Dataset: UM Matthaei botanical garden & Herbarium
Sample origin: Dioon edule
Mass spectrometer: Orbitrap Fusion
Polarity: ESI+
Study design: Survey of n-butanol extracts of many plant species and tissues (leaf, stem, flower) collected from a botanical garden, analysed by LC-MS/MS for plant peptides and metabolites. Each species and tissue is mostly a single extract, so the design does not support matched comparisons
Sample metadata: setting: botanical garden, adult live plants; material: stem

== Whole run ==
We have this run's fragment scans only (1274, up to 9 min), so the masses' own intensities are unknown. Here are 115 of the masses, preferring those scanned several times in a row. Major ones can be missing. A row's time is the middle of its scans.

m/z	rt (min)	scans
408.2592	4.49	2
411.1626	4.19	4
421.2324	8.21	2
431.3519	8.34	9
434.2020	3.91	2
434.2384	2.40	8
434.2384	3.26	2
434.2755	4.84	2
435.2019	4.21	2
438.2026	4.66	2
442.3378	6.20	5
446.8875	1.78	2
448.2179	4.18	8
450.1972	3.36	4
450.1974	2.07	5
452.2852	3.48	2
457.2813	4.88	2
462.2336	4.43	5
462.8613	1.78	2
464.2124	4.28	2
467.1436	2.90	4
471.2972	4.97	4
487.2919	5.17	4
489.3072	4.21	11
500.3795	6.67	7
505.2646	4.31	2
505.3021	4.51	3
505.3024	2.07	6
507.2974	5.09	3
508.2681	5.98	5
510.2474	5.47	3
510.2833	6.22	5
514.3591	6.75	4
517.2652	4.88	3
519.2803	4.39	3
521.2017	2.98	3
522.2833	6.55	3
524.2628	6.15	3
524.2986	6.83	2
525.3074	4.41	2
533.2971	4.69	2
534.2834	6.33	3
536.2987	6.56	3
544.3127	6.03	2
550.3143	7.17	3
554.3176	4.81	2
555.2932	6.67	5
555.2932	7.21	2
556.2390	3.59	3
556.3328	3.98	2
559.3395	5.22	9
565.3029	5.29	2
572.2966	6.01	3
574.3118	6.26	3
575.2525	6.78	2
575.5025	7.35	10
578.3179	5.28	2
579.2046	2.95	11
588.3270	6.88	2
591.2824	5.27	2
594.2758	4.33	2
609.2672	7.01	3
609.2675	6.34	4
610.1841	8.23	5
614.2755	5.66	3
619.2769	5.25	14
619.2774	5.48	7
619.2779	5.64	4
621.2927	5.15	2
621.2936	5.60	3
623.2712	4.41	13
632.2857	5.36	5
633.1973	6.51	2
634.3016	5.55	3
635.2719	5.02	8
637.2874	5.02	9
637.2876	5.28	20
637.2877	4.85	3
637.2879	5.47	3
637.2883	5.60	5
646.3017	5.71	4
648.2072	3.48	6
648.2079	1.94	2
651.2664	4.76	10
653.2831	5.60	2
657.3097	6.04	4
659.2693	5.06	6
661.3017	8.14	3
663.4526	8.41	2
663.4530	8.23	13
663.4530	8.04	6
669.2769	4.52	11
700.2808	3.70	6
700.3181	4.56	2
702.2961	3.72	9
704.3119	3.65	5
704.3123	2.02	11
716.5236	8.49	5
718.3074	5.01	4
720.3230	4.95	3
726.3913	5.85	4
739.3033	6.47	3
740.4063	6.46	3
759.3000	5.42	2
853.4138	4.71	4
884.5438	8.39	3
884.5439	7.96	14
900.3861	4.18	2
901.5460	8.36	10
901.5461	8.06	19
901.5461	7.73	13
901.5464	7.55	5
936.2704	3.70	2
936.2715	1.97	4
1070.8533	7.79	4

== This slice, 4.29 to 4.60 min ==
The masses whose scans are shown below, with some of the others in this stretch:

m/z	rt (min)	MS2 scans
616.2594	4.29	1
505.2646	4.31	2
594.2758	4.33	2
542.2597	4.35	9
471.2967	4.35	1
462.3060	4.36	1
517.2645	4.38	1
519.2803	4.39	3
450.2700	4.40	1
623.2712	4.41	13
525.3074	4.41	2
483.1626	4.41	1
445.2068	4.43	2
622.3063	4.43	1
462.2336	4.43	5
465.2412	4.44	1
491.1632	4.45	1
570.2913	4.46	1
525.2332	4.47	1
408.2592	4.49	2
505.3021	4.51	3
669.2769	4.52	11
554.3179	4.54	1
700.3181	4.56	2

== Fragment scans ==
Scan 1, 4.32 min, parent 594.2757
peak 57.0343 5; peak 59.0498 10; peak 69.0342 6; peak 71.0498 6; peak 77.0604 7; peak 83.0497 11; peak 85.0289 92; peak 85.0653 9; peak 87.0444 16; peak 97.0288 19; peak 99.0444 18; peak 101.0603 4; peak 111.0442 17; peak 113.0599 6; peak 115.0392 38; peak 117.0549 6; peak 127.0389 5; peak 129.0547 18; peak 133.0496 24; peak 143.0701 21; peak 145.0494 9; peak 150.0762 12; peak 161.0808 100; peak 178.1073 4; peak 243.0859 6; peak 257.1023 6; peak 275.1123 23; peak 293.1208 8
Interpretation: Ion C26H44NO14+, likely [M+NH4]+ of C26H40O14; structure open.
Peak assignments: 275.1123 C12H19O7+; 257.1023 C12H17O6+; 243.0859 C11H15O6+; 178.1073 C7H16NO4+; 161.0808 C7H13O4+; 150.0762 C5H12NO4+; 145.0494 C6H9O4+; 143.0701 C7H11O3+; 133.0496 C5H9O4+; 129.0547 C6H9O3+; 127.0389 C6H7O3+; 117.0549 C5H9O3+; 115.0392 C5H7O3+; 113.0599 C6H9O2+; 111.0442 C6H7O2+; 101.0603 C5H9O2+; 99.0444 C5H7O2+; 97.0288 C5H5O2+; 87.0444 C4H7O2+; 85.0653 C5H9O+; 85.0289 C4H5O2+; 83.0497 C5H7O+; 77.0604 C3H9O2+; 71.0498 C4H7O+; 69.0342 C4H5O+; 59.0498 C3H7O+; 57.0343 C3H5O+

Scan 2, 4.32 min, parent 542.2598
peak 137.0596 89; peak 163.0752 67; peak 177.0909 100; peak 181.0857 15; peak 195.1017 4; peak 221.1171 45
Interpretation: Ion C26H40NO11+, likely [M+NH4]+ of C26H36O11; structure open.
Peak assignments: 221.1171 C13H17O3+; 181.0857 C10H13O3+; 177.0909 C11H13O2+; 163.0752 C10H11O2+; 137.0596 C8H9O2+

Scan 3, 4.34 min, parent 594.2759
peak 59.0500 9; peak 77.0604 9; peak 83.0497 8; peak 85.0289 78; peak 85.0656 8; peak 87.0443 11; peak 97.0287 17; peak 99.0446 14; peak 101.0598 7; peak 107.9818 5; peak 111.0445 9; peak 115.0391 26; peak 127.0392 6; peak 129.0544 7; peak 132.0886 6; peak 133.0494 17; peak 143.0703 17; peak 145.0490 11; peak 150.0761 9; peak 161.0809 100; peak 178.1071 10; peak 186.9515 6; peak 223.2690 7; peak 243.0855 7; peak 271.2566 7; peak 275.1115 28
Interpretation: Ion C26H44NO14+, likely [M+NH4]+ of C26H40O14; structure open.
Peak assignments: 243.0855 C11H15O6+; 178.1071 C7H16NO4+; 161.0809 C7H13O4+; 150.0761 C5H12NO4+; 145.0490 C6H9O4+; 143.0703 C7H11O3+; 133.0494 C5H9O4+; 129.0544 C6H9O3+; 127.0392 C6H7O3+; 115.0391 C5H7O3+; 111.0445 C6H7O2+; 101.0598 C5H9O2+; 99.0446 C5H7O2+; 97.0287 C5H5O2+; 87.0443 C4H7O2+; 85.0656 C5H9O+; 85.0289 C4H5O2+; 83.0497 C5H7O+; 77.0604 C3H9O2+; 59.0500 C3H7O+

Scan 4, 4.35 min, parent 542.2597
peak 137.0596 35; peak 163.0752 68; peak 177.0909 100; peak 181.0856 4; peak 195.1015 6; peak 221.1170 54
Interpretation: Ion C26H40NO11+, likely [M+NH4]+ of C26H36O11; structure open.
Peak assignments: 221.1170 C13H17O3+; 195.1015 C11H15O3+; 181.0856 C10H13O3+; 177.0909 C11H13O2+; 163.0752 C10H11O2+; 137.0596 C8H9O2+

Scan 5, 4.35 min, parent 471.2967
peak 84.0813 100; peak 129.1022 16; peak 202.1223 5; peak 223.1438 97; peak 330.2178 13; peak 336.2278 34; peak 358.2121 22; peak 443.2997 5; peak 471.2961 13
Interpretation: Tentatively Ceanothine C, CC(C)CC1NC(=O)C(NC(=O)C2CCCN2C)C(C(C)C)Oc2ccc(cc2)C=CNC1=O or a related isomer (C26H38N4O4, [M+H]+).
Candidates for C26H38N4O4 [M+H]+, with the chance of each: Ceanothine C, CC(C)CC1NC(=O)C(NC(=O)C2CCCN2C)C(C(C)C)Oc2ccc(cc2)C=CNC1=O (0.24); CCC(C)C1NC(=O)C(NC(=O)C2CCCN2C)C(C(C)C)Oc2ccc(cc2)C=CNC1=O (in silico) (0.07); CCCCC1NC(=O)C(NC(=O)C2CCCN2C)C(C(C)C)Oc2ccc(cc2)C=CNC1=O (0.06); CCC1(C)Oc2ccc(cc2)C=CNC(=O)C(CC(C)C)NC(=O)C1NC(=O)C1CCCN1C (0.05); other (0.58)
Peak assignments: 471.2961 C26H39N4O4+ (precursor); 358.2121 C20H28N3O3+; 336.2278 C18H30N3O3+; 330.2178 C19H28N3O2+; 223.1438 C12H19N2O2+; 202.1223 C13H16NO+; 129.1022 C6H13N2O+; 84.0813 C5H10N+

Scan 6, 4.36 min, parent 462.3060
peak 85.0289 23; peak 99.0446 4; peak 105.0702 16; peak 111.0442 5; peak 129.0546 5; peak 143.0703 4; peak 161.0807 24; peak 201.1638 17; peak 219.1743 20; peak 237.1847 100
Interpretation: Ion formula probably C23H44NO8+.
Peak assignments: 237.1847 C15H25O2+; 219.1743 C15H23O+; 201.1638 C15H21+; 161.0807 C7H13O4+; 143.0703 C7H11O3+; 129.0546 C6H9O3+; 111.0442 C6H7O2+; 105.0702 C8H9+; 85.0289 C4H5O2+

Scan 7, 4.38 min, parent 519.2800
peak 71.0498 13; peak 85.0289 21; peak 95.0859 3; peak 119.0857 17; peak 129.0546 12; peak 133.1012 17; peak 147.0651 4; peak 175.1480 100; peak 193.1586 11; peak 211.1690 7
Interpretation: Composition C25H43O11+; not identified further.
Peak assignments: 211.1690 C13H23O2+; 193.1586 C13H21O+; 175.1480 C13H19+; 133.1012 C10H13+; 129.0546 C6H9O3+; 119.0857 C9H11+; 85.0289 C4H5O2+; 71.0498 C4H7O+

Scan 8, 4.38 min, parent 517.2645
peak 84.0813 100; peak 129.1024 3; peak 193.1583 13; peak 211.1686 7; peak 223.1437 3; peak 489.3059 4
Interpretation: Mass differences fit C12H20O10 to 193.1583. Fragments with one fitting formula: 84.0813 C5H10N+.

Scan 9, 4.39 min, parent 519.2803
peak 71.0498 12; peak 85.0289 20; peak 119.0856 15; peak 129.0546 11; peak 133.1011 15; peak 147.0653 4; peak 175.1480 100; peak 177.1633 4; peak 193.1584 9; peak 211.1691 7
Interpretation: Composition C25H43O11+; not identified further.
Peak assignments: 211.1691 C13H23O2+; 193.1584 C13H21O+; 177.1633 C13H21+; 175.1480 C13H19+; 147.0653 C6H11O4+; 133.1011 C10H13+; 129.0546 C6H9O3+; 119.0856 C9H11+; 85.0289 C4H5O2+; 71.0498 C4H7O+

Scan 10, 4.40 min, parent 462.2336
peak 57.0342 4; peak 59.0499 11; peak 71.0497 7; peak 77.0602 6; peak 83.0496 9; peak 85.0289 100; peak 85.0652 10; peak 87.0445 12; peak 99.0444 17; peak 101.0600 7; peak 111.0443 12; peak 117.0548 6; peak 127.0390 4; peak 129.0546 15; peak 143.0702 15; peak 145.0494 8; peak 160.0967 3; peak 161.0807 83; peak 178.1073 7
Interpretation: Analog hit: 2-Phenylethyl D-rutinoside | CC1OC(OCC2OC(OCCc3ccccc3)C(O)C(O)C2O)C(O)C(O)C1O | [M+NH4]+ | delta +14.0157 | +CH2. Formula C21H32O10, [M+NH4]+. Treat the relationship as a lead only.
Peak assignments: 178.1073 C7H16NO4+; 161.0807 C7H13O4+; 160.0967 C7H14NO3+; 145.0494 C6H9O4+; 143.0702 C7H11O3+; 129.0546 C6H9O3+; 127.0390 C6H7O3+; 117.0548 C5H9O3+; 111.0443 C6H7O2+; 101.0600 C5H9O2+; 99.0444 C5H7O2+; 87.0445 C4H7O2+; 85.0652 C5H9O+; 85.0289 C4H5O2+; 83.0496 C5H7O+; 71.0497 C4H7O+; 59.0499 C3H7O+; 57.0342 C3H5O+

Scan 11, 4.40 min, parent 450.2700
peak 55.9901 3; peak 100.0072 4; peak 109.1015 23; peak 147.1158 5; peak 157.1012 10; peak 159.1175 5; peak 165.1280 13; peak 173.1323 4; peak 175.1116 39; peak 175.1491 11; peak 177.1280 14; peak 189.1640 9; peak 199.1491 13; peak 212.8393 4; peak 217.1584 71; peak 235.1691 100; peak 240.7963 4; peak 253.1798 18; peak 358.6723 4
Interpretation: Ion C21H40NO9+, likely [M+NH4]+ of C21H36O9; structure open.
Peak assignments: 253.1798 C15H25O3+; 235.1691 C15H23O2+; 217.1584 C15H21O+; 199.1491 C15H19+; 189.1640 C14H21+; 177.1280 C12H17O+; 175.1491 C13H19+; 175.1116 C12H15O+; 165.1280 C11H17O+; 159.1175 C12H15+; 157.1012 C12H13+; 109.1015 C8H13+

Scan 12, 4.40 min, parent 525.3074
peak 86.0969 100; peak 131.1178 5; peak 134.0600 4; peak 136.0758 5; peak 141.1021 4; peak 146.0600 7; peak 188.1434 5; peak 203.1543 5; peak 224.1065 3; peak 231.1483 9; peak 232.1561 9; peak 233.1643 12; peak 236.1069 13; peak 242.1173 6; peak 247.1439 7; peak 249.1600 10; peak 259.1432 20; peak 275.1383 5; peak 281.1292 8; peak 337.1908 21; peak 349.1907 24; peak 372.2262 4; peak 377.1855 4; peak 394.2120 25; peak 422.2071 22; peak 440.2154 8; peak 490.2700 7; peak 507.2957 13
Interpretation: Ion C29H41N4O5+, likely [M+H]+ of C29H40N4O5; structure open.
Peak assignments: 507.2957 C29H39N4O4+; 490.2700 C29H36N3O4+; 422.2071 C24H28N3O4+; 394.2120 C23H28N3O3+; 377.1855 C23H25N2O3+; 349.1907 C22H25N2O2+; 337.1908 C21H25N2O2+; 281.1292 C17H17N2O2+; 275.1383 C15H19N2O3+; 259.1432 C15H19N2O2+; 249.1600 C14H21N2O2+; 247.1439 C14H19N2O2+; 242.1173 C15H16NO2+; 236.1069 C16H14NO+; 233.1643 C14H21N2O+; 231.1483 C14H19N2O+; 203.1543 C13H19N2+; 188.1434 C13H18N+; 146.0600 C9H8NO+; 141.1021 C7H13N2O+; 136.0758 C8H10NO+; 131.1178 C6H15N2O+; 86.0969 C5H12N+

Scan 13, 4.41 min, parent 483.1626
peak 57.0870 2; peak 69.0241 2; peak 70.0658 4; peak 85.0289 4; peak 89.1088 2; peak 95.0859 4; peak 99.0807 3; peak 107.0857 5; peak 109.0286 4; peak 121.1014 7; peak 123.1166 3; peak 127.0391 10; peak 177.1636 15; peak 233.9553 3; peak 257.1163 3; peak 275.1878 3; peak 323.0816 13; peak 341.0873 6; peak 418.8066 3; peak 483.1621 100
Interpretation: Appears at about the same time as scan 10, and the two masses fit one molecule, C21H32O10, as [M+NH4]+ there and [M+K]+ here. Going by this scan only: Fragments with one fitting formula: 127.0391 C6H7O3+, 123.1166 C9H15+, 121.1014 C9H13+, 109.0286 C6H5O2+, 107.0857 C8H11+, 99.0807 C6H11O+, 95.0859 C7H11+, 85.0289 C4H5O2+.

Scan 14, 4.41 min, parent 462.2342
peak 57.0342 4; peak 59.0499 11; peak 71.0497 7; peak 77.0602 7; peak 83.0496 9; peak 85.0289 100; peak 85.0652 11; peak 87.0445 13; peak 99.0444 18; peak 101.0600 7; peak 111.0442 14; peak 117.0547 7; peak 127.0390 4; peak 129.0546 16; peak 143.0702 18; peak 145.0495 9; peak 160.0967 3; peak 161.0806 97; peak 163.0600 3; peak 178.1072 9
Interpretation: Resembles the [M+NH4]+ spectrum of 2-Phenylethyl D-rutinoside (CC1OC(OCC2OC(OCCc3ccccc3)C(O)C(O)C2O)C(O)C(O)C1O, m/z 448.2177); the precursor differs by +CH2. Likely C21H32O10, observed as [M+NH4]+. Treat the relationship as a lead only.
Peak assignments: 178.1072 C7H16NO4+; 163.0600 C6H11O5+; 161.0806 C7H13O4+; 160.0967 C7H14NO3+; 145.0495 C6H9O4+; 143.0702 C7H11O3+; 129.0546 C6H9O3+; 127.0390 C6H7O3+; 117.0547 C5H9O3+; 111.0442 C6H7O2+; 101.0600 C5H9O2+; 99.0444 C5H7O2+; 87.0445 C4H7O2+; 85.0652 C5H9O+; 85.0289 C4H5O2+; 83.0496 C5H7O+; 71.0497 C4H7O+; 59.0499 C3H7O+; 57.0342 C3H5O+

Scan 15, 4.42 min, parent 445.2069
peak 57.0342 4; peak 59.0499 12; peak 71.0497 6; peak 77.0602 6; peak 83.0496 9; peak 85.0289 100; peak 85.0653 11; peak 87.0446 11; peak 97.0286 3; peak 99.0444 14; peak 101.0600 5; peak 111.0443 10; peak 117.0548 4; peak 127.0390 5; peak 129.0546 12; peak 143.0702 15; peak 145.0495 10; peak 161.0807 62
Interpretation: Elutes with scan 10, and together they fit one molecule, C21H32O10, as [M+NH4]+ there and [M+H]+ here. So this ion is probably C21H33O10+.
Peak assignments: 161.0807 C7H13O4+; 145.0495 C6H9O4+; 143.0702 C7H11O3+; 129.0546 C6H9O3+; 127.0390 C6H7O3+; 117.0548 C5H9O3+; 111.0443 C6H7O2+; 101.0600 C5H9O2+; 99.0444 C5H7O2+; 87.0446 C4H7O2+; 85.0653 C5H9O+; 85.0289 C4H5O2+; 83.0496 C5H7O+; 77.0602 C3H9O2+; 71.0497 C4H7O+; 59.0499 C3H7O+; 57.0342 C3H5O+

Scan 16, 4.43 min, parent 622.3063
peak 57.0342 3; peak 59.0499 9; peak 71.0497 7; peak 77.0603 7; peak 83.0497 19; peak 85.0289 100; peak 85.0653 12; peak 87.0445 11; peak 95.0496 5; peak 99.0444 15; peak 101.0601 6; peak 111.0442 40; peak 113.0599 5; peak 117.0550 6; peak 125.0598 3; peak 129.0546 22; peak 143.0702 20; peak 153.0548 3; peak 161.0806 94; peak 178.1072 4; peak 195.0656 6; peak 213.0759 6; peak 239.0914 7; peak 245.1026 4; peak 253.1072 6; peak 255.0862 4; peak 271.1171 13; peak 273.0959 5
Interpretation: Ion formula probably C28H48NO14+.
Peak assignments: 271.1171 C13H19O6+; 253.1072 C13H17O5+; 239.0914 C12H15O5+; 213.0759 C10H13O5+; 195.0656 C10H11O4+; 161.0806 C7H13O4+; 143.0702 C7H11O3+; 129.0546 C6H9O3+; 117.0550 C5H9O3+; 113.0599 C6H9O2+; 111.0442 C6H7O2+; 101.0601 C5H9O2+; 99.0444 C5H7O2+; 95.0496 C6H7O+; 87.0445 C4H7O2+; 85.0653 C5H9O+; 85.0289 C4H5O2+; 83.0497 C5H7O+; 77.0603 C3H9O2+; 71.0497 C4H7O+; 59.0499 C3H7O+

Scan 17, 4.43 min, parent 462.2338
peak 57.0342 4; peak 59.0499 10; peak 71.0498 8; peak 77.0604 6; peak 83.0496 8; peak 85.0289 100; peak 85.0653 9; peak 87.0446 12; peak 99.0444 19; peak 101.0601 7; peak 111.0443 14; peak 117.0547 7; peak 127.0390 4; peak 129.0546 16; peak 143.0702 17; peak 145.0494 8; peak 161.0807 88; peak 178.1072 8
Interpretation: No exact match. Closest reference: 2-Phenylethyl D-rutinoside, CC1OC(OCC2OC(OCCc3ccccc3)C(O)C(O)C2O)C(O)C(O)C1O ([M+NH4]+ 448.2177), shifted by +14.0157 (+CH2). So [M+NH4]+ of C21H32O10. Suggests one more CH2 (methylated form or homolog). The scaffold is a hypothesis.
Peak assignments: 178.1072 C7H16NO4+; 161.0807 C7H13O4+; 145.0494 C6H9O4+; 143.0702 C7H11O3+; 129.0546 C6H9O3+; 127.0390 C6H7O3+; 117.0547 C5H9O3+; 111.0443 C6H7O2+; 101.0601 C5H9O2+; 99.0444 C5H7O2+; 87.0446 C4H7O2+; 85.0653 C5H9O+; 85.0289 C4H5O2+; 83.0496 C5H7O+; 71.0498 C4H7O+; 59.0499 C3H7O+; 57.0342 C3H5O+

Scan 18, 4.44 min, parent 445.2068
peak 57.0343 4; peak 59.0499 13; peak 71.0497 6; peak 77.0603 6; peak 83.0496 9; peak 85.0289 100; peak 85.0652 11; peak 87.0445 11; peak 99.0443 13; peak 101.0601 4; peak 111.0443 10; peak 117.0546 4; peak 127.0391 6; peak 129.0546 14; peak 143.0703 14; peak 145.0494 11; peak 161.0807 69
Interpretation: Appears at about the same time as scan 10, and together they fit one molecule, C21H32O10, as [M+NH4]+ there and [M+H]+ here. So this ion is probably C21H33O10+.
Peak assignments: 161.0807 C7H13O4+; 145.0494 C6H9O4+; 143.0703 C7H11O3+; 129.0546 C6H9O3+; 127.0391 C6H7O3+; 117.0546 C5H9O3+; 111.0443 C6H7O2+; 101.0601 C5H9O2+; 99.0443 C5H7O2+; 87.0445 C4H7O2+; 85.0652 C5H9O+; 85.0289 C4H5O2+; 83.0496 C5H7O+; 77.0603 C3H9O2+; 71.0497 C4H7O+; 59.0499 C3H7O+

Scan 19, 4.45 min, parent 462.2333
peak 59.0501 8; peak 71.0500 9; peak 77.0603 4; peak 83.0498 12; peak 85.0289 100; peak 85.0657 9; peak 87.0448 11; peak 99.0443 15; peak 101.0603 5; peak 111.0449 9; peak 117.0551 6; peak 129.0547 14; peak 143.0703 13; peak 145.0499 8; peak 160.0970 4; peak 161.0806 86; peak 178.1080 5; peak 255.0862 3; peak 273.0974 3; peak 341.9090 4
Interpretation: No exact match. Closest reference: 2-Phenylethyl D-rutinoside, CC1OC(OCC2OC(OCCc3ccccc3)C(O)C(O)C2O)C(O)C(O)C1O ([M+NH4]+ 448.2177), shifted by +14.0157 (+CH2). That gives C21H32O10 ([M+NH4]+). The formula is firmer than the structure.
Peak assignments: 273.0974 C12H17O7+; 255.0862 C12H15O6+; 178.1080 C7H16NO4+; 161.0806 C7H13O4+; 160.0970 C7H14NO3+; 145.0499 C6H9O4+; 143.0703 C7H11O3+; 129.0547 C6H9O3+; 117.0551 C5H9O3+; 111.0449 C6H7O2+; 101.0603 C5H9O2+; 99.0443 C5H7O2+; 87.0448 C4H7O2+; 85.0657 C5H9O+; 85.0289 C4H5O2+; 83.0498 C5H7O+; 71.0500 C4H7O+; 59.0501 C3H7O+

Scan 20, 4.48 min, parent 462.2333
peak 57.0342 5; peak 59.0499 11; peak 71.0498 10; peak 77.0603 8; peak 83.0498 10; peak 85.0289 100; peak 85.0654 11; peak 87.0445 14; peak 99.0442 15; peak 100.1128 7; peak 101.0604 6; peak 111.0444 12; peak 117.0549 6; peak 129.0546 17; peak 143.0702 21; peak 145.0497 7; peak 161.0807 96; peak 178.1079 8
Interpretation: Composition C21H36NO10+; not identified further.
Peak assignments: 178.1079 C7H16NO4+; 161.0807 C7H13O4+; 145.0497 C6H9O4+; 143.0702 C7H11O3+; 129.0546 C6H9O3+; 117.0549 C5H9O3+; 111.0444 C6H7O2+; 101.0604 C5H9O2+; 99.0442 C5H7O2+; 87.0445 C4H7O2+; 85.0654 C5H9O+; 85.0289 C4H5O2+; 83.0498 C5H7O+; 77.0603 C3H9O2+; 71.0498 C4H7O+; 59.0499 C3H7O+; 57.0342 C3H5O+

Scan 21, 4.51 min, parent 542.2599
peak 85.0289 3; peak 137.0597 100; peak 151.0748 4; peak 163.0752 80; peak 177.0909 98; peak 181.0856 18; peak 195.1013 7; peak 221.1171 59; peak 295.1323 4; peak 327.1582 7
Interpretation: Ion C26H40NO11+, likely [M+NH4]+ of C26H36O11; structure open.
Peak assignments: 295.1323 C19H19O3+; 221.1171 C13H17O3+; 195.1013 C11H15O3+; 181.0856 C10H13O3+; 177.0909 C11H13O2+; 163.0752 C10H11O2+; 151.0748 C9H11O2+; 137.0597 C8H9O2+

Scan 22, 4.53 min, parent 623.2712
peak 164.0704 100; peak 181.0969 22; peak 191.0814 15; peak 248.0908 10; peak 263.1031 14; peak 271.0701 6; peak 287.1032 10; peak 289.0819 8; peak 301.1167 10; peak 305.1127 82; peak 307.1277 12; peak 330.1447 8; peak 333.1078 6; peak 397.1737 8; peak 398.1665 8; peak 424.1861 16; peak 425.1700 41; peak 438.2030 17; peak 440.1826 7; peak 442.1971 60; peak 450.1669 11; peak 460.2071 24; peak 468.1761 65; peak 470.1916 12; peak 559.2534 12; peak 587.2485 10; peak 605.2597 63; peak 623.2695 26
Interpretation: Ion C32H39N4O9+, likely [M+H]+ of C32H38N4O9; structure open.
Peak assignments: 623.2695 C32H39N4O9+ (precursor); 605.2597 C32H37N4O8+; 587.2485 C32H35N4O7+; 559.2534 C28H37N3O9+•; 470.1916 C24H28N3O7+; 468.1761 C24H26N3O7+; 460.2071 C23H30N3O7+; 450.1669 C24H24N3O6+; 442.1971 C23H28N3O6+; 440.1826 C23H26N3O6+; 438.2030 C24H28N3O5+; 425.1700 C23H25N2O6+; 424.1861 C23H26N3O5+; 333.1078 C16H17N2O6+; 330.1447 C17H20N3O4+; 305.1127 C15H17N2O5+; 289.0819 C14H13N2O5+; 287.1032 C15H15N2O4+; 263.1031 C13H15N2O4+; 191.0814 C10H11N2O2+; 181.0969 C9H13N2O2+; 164.0704 C9H10NO2+

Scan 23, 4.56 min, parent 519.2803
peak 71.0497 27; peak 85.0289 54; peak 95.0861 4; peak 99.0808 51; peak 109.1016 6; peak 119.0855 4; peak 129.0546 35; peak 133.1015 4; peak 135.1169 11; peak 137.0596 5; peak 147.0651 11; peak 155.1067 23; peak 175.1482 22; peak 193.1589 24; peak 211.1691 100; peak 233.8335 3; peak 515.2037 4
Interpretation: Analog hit: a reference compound | CC1CCC2(O1)C(C)(C)CC(OC1OC(COC3OCC(O)(CO)C3O)C(O)C(O)C1O)CC2(C)O | [M+H-H2O]+ | delta +14.0157 | +CH2. Ion formula C25H43O11+. The formula is firmer than the structure.
Peak assignments: 211.1691 C13H23O2+; 193.1589 C13H21O+; 175.1482 C13H19+; 155.1067 C9H15O2+; 147.0651 C6H11O4+; 135.1169 C10H15+; 133.1015 C10H13+; 129.0546 C6H9O3+; 119.0855 C9H11+; 109.1016 C8H13+; 99.0808 C6H11O+; 95.0861 C7H11+; 85.0289 C4H5O2+; 71.0497 C4H7O+

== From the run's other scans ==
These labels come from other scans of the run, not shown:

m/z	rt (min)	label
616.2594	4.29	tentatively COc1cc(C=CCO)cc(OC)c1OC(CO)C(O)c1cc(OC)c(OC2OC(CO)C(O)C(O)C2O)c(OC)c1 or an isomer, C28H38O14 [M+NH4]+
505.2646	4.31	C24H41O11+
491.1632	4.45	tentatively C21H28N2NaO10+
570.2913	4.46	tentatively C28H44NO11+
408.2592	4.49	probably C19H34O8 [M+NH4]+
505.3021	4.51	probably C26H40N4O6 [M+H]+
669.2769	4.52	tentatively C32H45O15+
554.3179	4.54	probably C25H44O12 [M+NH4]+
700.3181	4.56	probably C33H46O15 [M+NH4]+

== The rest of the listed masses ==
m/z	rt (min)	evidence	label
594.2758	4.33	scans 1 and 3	probably C26H40O14 [M+NH4]+
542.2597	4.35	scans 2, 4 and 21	probably C26H36O11 [M+NH4]+
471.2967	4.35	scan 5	tentatively Ceanothine C or an isomer, C26H38N4O4 [M+H]+
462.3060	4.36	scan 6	tentatively C23H44NO8+
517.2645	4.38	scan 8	unknown
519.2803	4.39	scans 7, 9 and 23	C25H43O11+
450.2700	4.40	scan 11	probably C21H36O9 [M+NH4]+
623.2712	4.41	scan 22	probably C32H38N4O9 [M+H]+
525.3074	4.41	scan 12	probably C29H40N4O5 [M+H]+
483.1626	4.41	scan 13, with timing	probably [M+K]+ of the molecule that gives 445.2068 (C21H32O10)
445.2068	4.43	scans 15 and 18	probably C21H32O10 [M+H]+
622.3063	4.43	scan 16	tentatively C28H48NO14+
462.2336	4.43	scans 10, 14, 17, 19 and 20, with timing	probably [M+NH4]+ of the molecule that gives 445.2068 (C21H32O10)
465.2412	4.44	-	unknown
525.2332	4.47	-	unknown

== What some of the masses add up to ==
- At 4.43 min, 3 masses probably come from one molecule, C21H32O10: 445.2068 [M+H]+, 462.2336 [M+NH4]+ and 483.1626 [M+K]+.